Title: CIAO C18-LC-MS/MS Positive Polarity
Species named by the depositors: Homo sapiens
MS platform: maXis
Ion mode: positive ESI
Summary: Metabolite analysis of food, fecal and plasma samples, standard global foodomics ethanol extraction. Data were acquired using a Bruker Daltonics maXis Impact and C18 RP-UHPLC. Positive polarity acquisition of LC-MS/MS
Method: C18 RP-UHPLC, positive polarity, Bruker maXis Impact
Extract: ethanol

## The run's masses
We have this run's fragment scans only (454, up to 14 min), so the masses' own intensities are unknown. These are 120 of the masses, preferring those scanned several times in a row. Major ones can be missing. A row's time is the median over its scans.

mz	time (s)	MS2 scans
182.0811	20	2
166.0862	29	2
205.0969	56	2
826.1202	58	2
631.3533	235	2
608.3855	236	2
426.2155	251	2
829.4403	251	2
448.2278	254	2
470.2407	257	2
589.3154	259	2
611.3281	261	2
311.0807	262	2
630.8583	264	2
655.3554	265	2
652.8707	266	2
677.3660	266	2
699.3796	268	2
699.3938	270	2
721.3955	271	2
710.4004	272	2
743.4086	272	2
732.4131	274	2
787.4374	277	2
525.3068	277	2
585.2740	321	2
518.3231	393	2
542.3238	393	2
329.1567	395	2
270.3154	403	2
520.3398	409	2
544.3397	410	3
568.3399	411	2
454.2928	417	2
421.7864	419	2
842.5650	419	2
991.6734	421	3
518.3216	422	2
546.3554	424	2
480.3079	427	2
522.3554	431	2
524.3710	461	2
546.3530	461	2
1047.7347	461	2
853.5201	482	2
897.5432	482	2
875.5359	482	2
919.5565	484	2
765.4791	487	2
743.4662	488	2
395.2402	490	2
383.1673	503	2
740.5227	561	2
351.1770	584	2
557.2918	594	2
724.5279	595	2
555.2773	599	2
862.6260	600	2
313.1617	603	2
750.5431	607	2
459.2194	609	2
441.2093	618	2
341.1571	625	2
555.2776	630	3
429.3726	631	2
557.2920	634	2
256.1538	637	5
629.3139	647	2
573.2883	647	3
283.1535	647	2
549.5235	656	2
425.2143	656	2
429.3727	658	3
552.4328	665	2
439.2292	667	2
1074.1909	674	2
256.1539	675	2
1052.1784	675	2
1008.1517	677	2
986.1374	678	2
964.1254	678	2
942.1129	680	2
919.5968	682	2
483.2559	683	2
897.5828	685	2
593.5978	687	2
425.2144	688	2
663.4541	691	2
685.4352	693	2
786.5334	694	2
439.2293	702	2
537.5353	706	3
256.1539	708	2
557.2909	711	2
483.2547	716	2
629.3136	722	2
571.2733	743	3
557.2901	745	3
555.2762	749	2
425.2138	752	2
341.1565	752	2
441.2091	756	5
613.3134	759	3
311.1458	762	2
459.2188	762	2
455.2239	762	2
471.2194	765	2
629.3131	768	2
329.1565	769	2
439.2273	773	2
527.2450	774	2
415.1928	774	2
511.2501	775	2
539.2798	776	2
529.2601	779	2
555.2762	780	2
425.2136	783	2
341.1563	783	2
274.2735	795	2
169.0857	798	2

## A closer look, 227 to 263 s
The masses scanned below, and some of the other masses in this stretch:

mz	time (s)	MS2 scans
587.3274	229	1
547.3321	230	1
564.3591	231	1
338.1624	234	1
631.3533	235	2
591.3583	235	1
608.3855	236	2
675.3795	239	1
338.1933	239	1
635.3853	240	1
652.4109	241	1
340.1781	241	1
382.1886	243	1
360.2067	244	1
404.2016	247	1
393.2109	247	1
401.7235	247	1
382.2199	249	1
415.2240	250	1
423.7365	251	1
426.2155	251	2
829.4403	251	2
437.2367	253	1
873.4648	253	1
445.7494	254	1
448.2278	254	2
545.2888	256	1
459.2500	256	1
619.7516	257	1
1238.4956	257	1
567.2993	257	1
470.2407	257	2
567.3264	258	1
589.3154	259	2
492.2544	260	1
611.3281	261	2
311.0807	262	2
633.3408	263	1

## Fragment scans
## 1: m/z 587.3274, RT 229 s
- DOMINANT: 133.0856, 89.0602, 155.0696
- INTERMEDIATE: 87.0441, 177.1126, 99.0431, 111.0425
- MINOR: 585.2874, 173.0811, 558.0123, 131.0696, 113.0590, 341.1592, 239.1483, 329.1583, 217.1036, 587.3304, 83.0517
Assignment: Best ion formula, uncertain: C26H51O14+. Confidence 0.73.

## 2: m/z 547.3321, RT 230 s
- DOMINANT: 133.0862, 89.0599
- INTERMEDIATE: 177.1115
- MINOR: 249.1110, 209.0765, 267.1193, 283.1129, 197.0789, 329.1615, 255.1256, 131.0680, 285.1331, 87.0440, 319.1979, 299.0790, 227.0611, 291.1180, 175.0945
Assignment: [M+H]+ of C24H50O13, probably dodecaethylene glycol, OCCOCCOCCOCCOCCOCCOCCOCCOCCOCCOCCOCCO. Confidence 0.80.
Candidates for C24H50O13 [M+H]+, with the chance of each: dodecaethylene glycol, OCCOCCOCCOCCOCCOCCOCCOCCOCCOCCOCCOCCO 0.80; something else 0.20

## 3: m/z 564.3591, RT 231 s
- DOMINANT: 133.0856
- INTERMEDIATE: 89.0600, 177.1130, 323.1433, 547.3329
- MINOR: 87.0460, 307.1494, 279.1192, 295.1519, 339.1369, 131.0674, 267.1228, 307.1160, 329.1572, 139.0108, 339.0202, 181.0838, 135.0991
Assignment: Appears at about the same time as scan 2, and the two masses fit one molecule, C24H50O13, as [M+H]+ there and [M+NH4]+ here. Precursor loses NH3 to 547.3329. Tentatively dodecaethylene glycol, OCCOCCOCCOCCOCCOCCOCCOCCOCCOCCOCCOCCO (C24H50O13, [M+NH4]+). Confidence 0.65. Likely class: Organooxygen compounds. A better scan would help confirm this.
Candidates for C24H50O13 [M+NH4]+, with the chance of each: dodecaethylene glycol, OCCOCCOCCOCCOCCOCCOCCOCCOCCOCCOCCOCCO 0.65; COC(COCCOCCOCCOCCOCCOCCOCCOCCOCCOCCO)OC 0.03; something else 0.32

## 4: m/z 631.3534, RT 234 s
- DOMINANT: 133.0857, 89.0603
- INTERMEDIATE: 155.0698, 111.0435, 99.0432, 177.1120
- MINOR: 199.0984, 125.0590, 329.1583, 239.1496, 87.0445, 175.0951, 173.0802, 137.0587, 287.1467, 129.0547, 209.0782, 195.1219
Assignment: Likely formula C28H54O15 ([M+H]+, ion C28H55O15+). Confidence 0.73.
Candidates for C28H54O15 [M+H]+, with the chance of each: OCCOCCOCCOCCOCCOCCOC1COC2C(OCCOCCOCCOCCOCCO)COC12 (in silico) 0.05; O=C(O)CCCCC(=O)OCCOCCOCCOCCOCCOCCOCCOCCOCCOCCOCCO 0.04; O=C(CCCCC(=O)OCCOCCOCCOCCOCCOCCO)OCCOCCOCCOCCOCCO (in silico) 0.03; something else 0.88

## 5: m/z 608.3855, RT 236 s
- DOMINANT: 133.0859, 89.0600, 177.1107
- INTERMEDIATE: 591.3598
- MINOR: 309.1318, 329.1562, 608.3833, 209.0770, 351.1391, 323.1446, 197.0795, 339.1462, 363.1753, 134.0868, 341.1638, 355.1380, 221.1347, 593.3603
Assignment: Precursor loses NH3 to 591.3598. [M+NH4]+ of C26H54O14, probably HO-PEG13-OH, OCCOCCOCCOCCOCCOCCOCCOCCOCCOCCOCCOCCOCCO. A better scan would help confirm this. Confidence 0.79.
Candidates for C26H54O14 [M+NH4]+, with the chance of each: HO-PEG13-OH, OCCOCCOCCOCCOCCOCCOCCOCCOCCOCCOCCOCCOCCO 0.79; something else 0.21

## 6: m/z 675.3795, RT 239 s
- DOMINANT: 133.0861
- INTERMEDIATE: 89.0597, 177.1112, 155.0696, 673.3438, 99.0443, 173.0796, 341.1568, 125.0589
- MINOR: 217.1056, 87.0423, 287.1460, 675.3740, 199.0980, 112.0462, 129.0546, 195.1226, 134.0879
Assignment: Best ion formula, uncertain: C30H59O16+. A better scan would help confirm this. Confidence 0.78.
Candidates for C30H58O16 [M+H]+, with the chance of each: O=C(O)CCCCC(=O)OCCOCCOCCOCCOCCOCCOCCOCCOCCOCCOCCOCCO 0.11; COC(=O)CCOCCOCCOCCOCCOCCOCCOCCOCCOCCOCCOCCOCCC(=O)OC 0.03; something else 0.86

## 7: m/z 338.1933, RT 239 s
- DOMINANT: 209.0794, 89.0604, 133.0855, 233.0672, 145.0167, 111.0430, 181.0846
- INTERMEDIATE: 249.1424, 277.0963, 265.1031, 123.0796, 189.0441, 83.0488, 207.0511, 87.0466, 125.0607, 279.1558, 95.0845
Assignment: Low-mass fragments fit 133.0855 C6H13O3+, 83.0488 C5H7O+. Possible markers: 133.0855 (polyethylene glycol unit).

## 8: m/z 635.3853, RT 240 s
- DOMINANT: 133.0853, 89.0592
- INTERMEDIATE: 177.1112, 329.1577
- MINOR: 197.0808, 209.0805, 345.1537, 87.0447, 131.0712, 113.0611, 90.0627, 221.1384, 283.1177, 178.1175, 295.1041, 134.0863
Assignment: [M+H]+ of C28H58O15, probably HO-PEG14-OH, OCCOCCOCCOCCOCCOCCOCCOCCOCCOCCOCCOCCOCCOCCO. Confidence 0.80. Likely class: Organooxygen compounds.
Candidates for C28H58O15 [M+H]+, with the chance of each: HO-PEG14-OH, OCCOCCOCCOCCOCCOCCOCCOCCOCCOCCOCCOCCOCCOCCO 0.80; something else 0.20

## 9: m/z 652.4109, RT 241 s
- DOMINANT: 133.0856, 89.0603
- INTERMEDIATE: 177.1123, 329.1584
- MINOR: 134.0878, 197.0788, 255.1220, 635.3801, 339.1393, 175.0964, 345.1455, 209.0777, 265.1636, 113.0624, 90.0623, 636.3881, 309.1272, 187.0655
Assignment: Appears at about the same time as scan 8, and together they fit one molecule, C28H58O15, as [M+H]+ there and [M+NH4]+ here. [M+NH4]+ of C28H58O15, probably HO-PEG14-OH, OCCOCCOCCOCCOCCOCCOCCOCCOCCOCCOCCOCCOCCOCCO. Confidence 0.82. Likely class: Organooxygen compounds.
Candidates for C28H58O15 [M+NH4]+, with the chance of each: HO-PEG14-OH, OCCOCCOCCOCCOCCOCCOCCOCCOCCOCCOCCOCCOCCOCCO 0.82; something else 0.18

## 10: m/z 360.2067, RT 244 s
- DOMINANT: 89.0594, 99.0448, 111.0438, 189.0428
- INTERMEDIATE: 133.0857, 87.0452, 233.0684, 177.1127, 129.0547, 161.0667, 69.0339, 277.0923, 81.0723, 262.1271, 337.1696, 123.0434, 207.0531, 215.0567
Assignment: Low-mass fragments fit 133.0857 C6H13O3+, 129.0547 C6H9O3+, 111.0438 C6H7O2+, 89.0594 C4H9O2+, 69.0339 C4H5O+. Possible markers: 133.0857 (polyethylene glycol unit), 89.0594 (polyethylene glycol unit).

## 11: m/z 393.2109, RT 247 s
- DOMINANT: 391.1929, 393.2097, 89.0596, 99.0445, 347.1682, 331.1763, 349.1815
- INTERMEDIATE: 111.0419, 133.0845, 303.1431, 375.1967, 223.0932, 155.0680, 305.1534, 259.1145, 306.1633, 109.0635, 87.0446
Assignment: Precursor loses C2H6O to 347.1682. Best ion formula, uncertain: C16H34NaO9+.

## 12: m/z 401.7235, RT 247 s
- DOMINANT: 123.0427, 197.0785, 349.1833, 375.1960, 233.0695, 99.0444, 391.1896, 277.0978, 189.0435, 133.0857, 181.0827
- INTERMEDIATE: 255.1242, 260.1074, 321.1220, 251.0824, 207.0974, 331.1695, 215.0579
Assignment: Low-mass fragments fit 133.0857 C6H13O3+, 99.0444 C5H7O2+. Possible markers: 133.0857 (polyethylene glycol unit).

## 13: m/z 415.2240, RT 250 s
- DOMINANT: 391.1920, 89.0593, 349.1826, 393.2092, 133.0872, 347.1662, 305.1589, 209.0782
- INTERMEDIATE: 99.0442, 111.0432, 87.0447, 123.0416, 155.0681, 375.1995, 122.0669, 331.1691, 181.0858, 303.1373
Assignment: Low-mass fragments fit 99.0442 C5H7O2+, 89.0593 C4H9O2+. Possible markers: 89.0593 (polyethylene glycol unit).

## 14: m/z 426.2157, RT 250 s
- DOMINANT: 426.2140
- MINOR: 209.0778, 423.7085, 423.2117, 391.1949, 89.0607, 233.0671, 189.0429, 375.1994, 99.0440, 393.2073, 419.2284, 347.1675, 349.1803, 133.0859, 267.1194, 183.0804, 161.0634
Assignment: Low-mass fragments fit 133.0859 C6H13O3+, 99.0440 C5H7O2+. Possible markers: 133.0859 (polyethylene glycol unit).

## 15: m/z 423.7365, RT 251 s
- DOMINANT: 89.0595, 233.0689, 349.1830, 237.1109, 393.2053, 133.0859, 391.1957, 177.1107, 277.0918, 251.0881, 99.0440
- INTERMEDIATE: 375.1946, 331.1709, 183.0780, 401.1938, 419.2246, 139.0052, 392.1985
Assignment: Low-mass fragments fit 133.0859 C6H13O3+, 99.0440 C5H7O2+, 89.0595 C4H9O2+. Possible markers: 133.0859 (polyethylene glycol unit), 89.0595 (polyethylene glycol unit).

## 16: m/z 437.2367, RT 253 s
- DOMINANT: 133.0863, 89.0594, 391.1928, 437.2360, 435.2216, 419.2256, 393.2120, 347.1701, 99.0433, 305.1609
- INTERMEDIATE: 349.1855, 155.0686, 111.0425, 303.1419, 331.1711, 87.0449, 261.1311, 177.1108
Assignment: Precursor loses H2O to 419.2256. Low-mass fragments fit 133.0863 C6H13O3+, 89.0594 C4H9O2+. Possible markers: 133.0863 (polyethylene glycol unit), 89.0594 (polyethylene glycol unit).

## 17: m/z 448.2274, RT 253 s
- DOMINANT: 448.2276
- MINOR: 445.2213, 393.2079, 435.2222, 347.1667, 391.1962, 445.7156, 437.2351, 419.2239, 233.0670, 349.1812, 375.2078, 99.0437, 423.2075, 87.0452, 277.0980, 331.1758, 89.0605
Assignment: Low-mass fragments fit 99.0437 C5H7O2+.

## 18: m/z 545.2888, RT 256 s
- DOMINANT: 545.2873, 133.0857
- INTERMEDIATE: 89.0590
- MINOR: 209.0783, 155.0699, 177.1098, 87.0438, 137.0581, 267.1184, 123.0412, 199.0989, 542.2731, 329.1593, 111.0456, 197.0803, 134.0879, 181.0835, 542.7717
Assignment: Low-mass fragments fit 155.0699 C8H11O3+, 133.0857 C6H13O3+, 87.0438 C4H7O2+. Possible markers: 133.0857 (polyethylene glycol unit).

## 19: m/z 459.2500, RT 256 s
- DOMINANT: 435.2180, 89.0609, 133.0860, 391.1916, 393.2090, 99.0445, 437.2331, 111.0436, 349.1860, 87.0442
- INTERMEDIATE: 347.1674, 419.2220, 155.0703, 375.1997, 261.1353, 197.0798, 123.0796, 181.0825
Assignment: Best ion formula, uncertain: C26H31N6O2+. This spectrum alone may not be enough to confirm it.

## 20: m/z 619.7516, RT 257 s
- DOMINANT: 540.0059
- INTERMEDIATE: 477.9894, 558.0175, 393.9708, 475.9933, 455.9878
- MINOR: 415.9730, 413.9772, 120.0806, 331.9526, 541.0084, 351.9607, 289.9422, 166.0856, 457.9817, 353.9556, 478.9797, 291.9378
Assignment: Reads as inorganic or metal-containing ion. Confidence 0.80.

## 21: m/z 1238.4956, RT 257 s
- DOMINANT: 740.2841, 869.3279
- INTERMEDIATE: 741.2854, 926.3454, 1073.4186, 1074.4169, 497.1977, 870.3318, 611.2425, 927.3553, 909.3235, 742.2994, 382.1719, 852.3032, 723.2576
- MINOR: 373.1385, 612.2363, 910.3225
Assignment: No confident match or formula.

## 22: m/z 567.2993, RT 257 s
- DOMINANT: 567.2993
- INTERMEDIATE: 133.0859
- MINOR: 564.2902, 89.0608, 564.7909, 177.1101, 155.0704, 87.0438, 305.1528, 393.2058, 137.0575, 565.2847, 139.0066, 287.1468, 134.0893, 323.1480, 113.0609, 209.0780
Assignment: Best ion formula, uncertain: C24H48NaO13+. This ion alone may not settle the call.

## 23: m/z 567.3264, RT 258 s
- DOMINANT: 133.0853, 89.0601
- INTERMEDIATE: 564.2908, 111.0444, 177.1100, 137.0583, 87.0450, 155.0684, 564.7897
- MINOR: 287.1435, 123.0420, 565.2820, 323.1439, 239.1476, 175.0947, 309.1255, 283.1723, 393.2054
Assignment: Low-mass fragments fit 111.0444 C6H7O2+, 89.0601 C4H9O2+. Possible markers: 89.0601 (polyethylene glycol unit).

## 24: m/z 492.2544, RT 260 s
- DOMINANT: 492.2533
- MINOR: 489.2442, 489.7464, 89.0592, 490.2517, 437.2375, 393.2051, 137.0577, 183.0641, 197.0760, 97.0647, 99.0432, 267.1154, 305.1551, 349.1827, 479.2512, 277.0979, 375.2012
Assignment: Low-mass fragments fit 97.0647 C6H9O+, 89.0592 C4H9O2+. Possible markers: 89.0592 (polyethylene glycol unit).

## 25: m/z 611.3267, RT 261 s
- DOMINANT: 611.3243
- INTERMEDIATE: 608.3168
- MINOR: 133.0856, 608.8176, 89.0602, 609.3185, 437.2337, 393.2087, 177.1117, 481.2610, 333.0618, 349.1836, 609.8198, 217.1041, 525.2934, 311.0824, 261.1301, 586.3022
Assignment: Low-mass fragments fit 133.0856 C6H13O3+, 89.0602 C4H9O2+. Possible markers: 133.0856 (polyethylene glycol unit), 89.0602 (polyethylene glycol unit).

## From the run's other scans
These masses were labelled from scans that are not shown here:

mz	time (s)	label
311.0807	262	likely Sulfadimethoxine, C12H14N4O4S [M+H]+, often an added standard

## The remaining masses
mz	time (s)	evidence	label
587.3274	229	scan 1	tentatively C26H51O14+
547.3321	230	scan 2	likely dodecaethylene glycol, C24H50O13 [M+H]+, usually a lab contaminant
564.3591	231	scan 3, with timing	probably [M+NH4]+ of the molecule that gives 547.3321 (likely dodecaethylene glycol), usually a lab contaminant
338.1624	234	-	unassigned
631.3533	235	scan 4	probably C28H54O15 [M+H]+
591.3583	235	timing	probably [M+H]+ of the molecule that gives 608.3855 (likely HO-PEG13-OH), usually a lab contaminant
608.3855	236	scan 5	likely HO-PEG13-OH, C26H54O14 [M+NH4]+, usually a lab contaminant
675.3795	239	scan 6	tentatively C30H59O16+
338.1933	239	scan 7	unassigned
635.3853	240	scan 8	likely HO-PEG14-OH, C28H58O15 [M+H]+, usually a lab contaminant
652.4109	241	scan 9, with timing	probably [M+NH4]+ of the molecule that gives 635.3853 (likely HO-PEG14-OH), usually a lab contaminant
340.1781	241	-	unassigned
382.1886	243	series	likely a PEG-type polymer or detergent, in a series with steps of C2H4O
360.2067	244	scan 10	unassigned
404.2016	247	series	likely a PEG-type polymer or detergent, in a series with steps of C2H4O
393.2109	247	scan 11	tentatively C16H34NaO9+
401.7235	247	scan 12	unassigned
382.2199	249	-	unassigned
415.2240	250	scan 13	unassigned
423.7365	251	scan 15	unassigned
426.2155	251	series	likely a PEG-type polymer or detergent, in a series with steps of C2H4O
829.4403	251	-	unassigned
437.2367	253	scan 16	unassigned
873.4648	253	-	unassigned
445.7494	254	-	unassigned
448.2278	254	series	likely a PEG-type polymer or detergent, in a series with steps of C2H4O
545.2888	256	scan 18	unassigned
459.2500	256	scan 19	tentatively C26H31N6O2+
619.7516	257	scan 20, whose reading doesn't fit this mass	unassigned
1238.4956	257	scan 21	unassigned
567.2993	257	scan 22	tentatively C24H48NaO13+
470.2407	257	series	likely a PEG-type polymer or detergent, in a series with steps of C2H4O
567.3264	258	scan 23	unassigned
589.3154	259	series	likely a PEG-type polymer or detergent, in a series with steps of C2H4O
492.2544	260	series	likely a PEG-type polymer or detergent, in a series with steps of C2H4O
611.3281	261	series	likely a PEG-type polymer or detergent, in a series with steps of C2H4O
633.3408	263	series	likely a PEG-type polymer or detergent, in a series with steps of C2H4O

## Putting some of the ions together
- At 230 s, 2 masses probably come from one molecule, likely dodecaethylene glycol (C24H50O13), usually a lab contaminant: 547.3321 [M+H]+ and 564.3591 [M+NH4]+.
- At 236 s, 2 masses probably come from one molecule, likely HO-PEG13-OH (C26H54O14), usually a lab contaminant: 608.3855 [M+NH4]+ and 591.3583 [M+H]+.
- At 240 s, 2 masses probably come from one molecule, likely HO-PEG14-OH (C28H58O15), usually a lab contaminant: 635.3853 [M+H]+ and 652.4109 [M+NH4]+.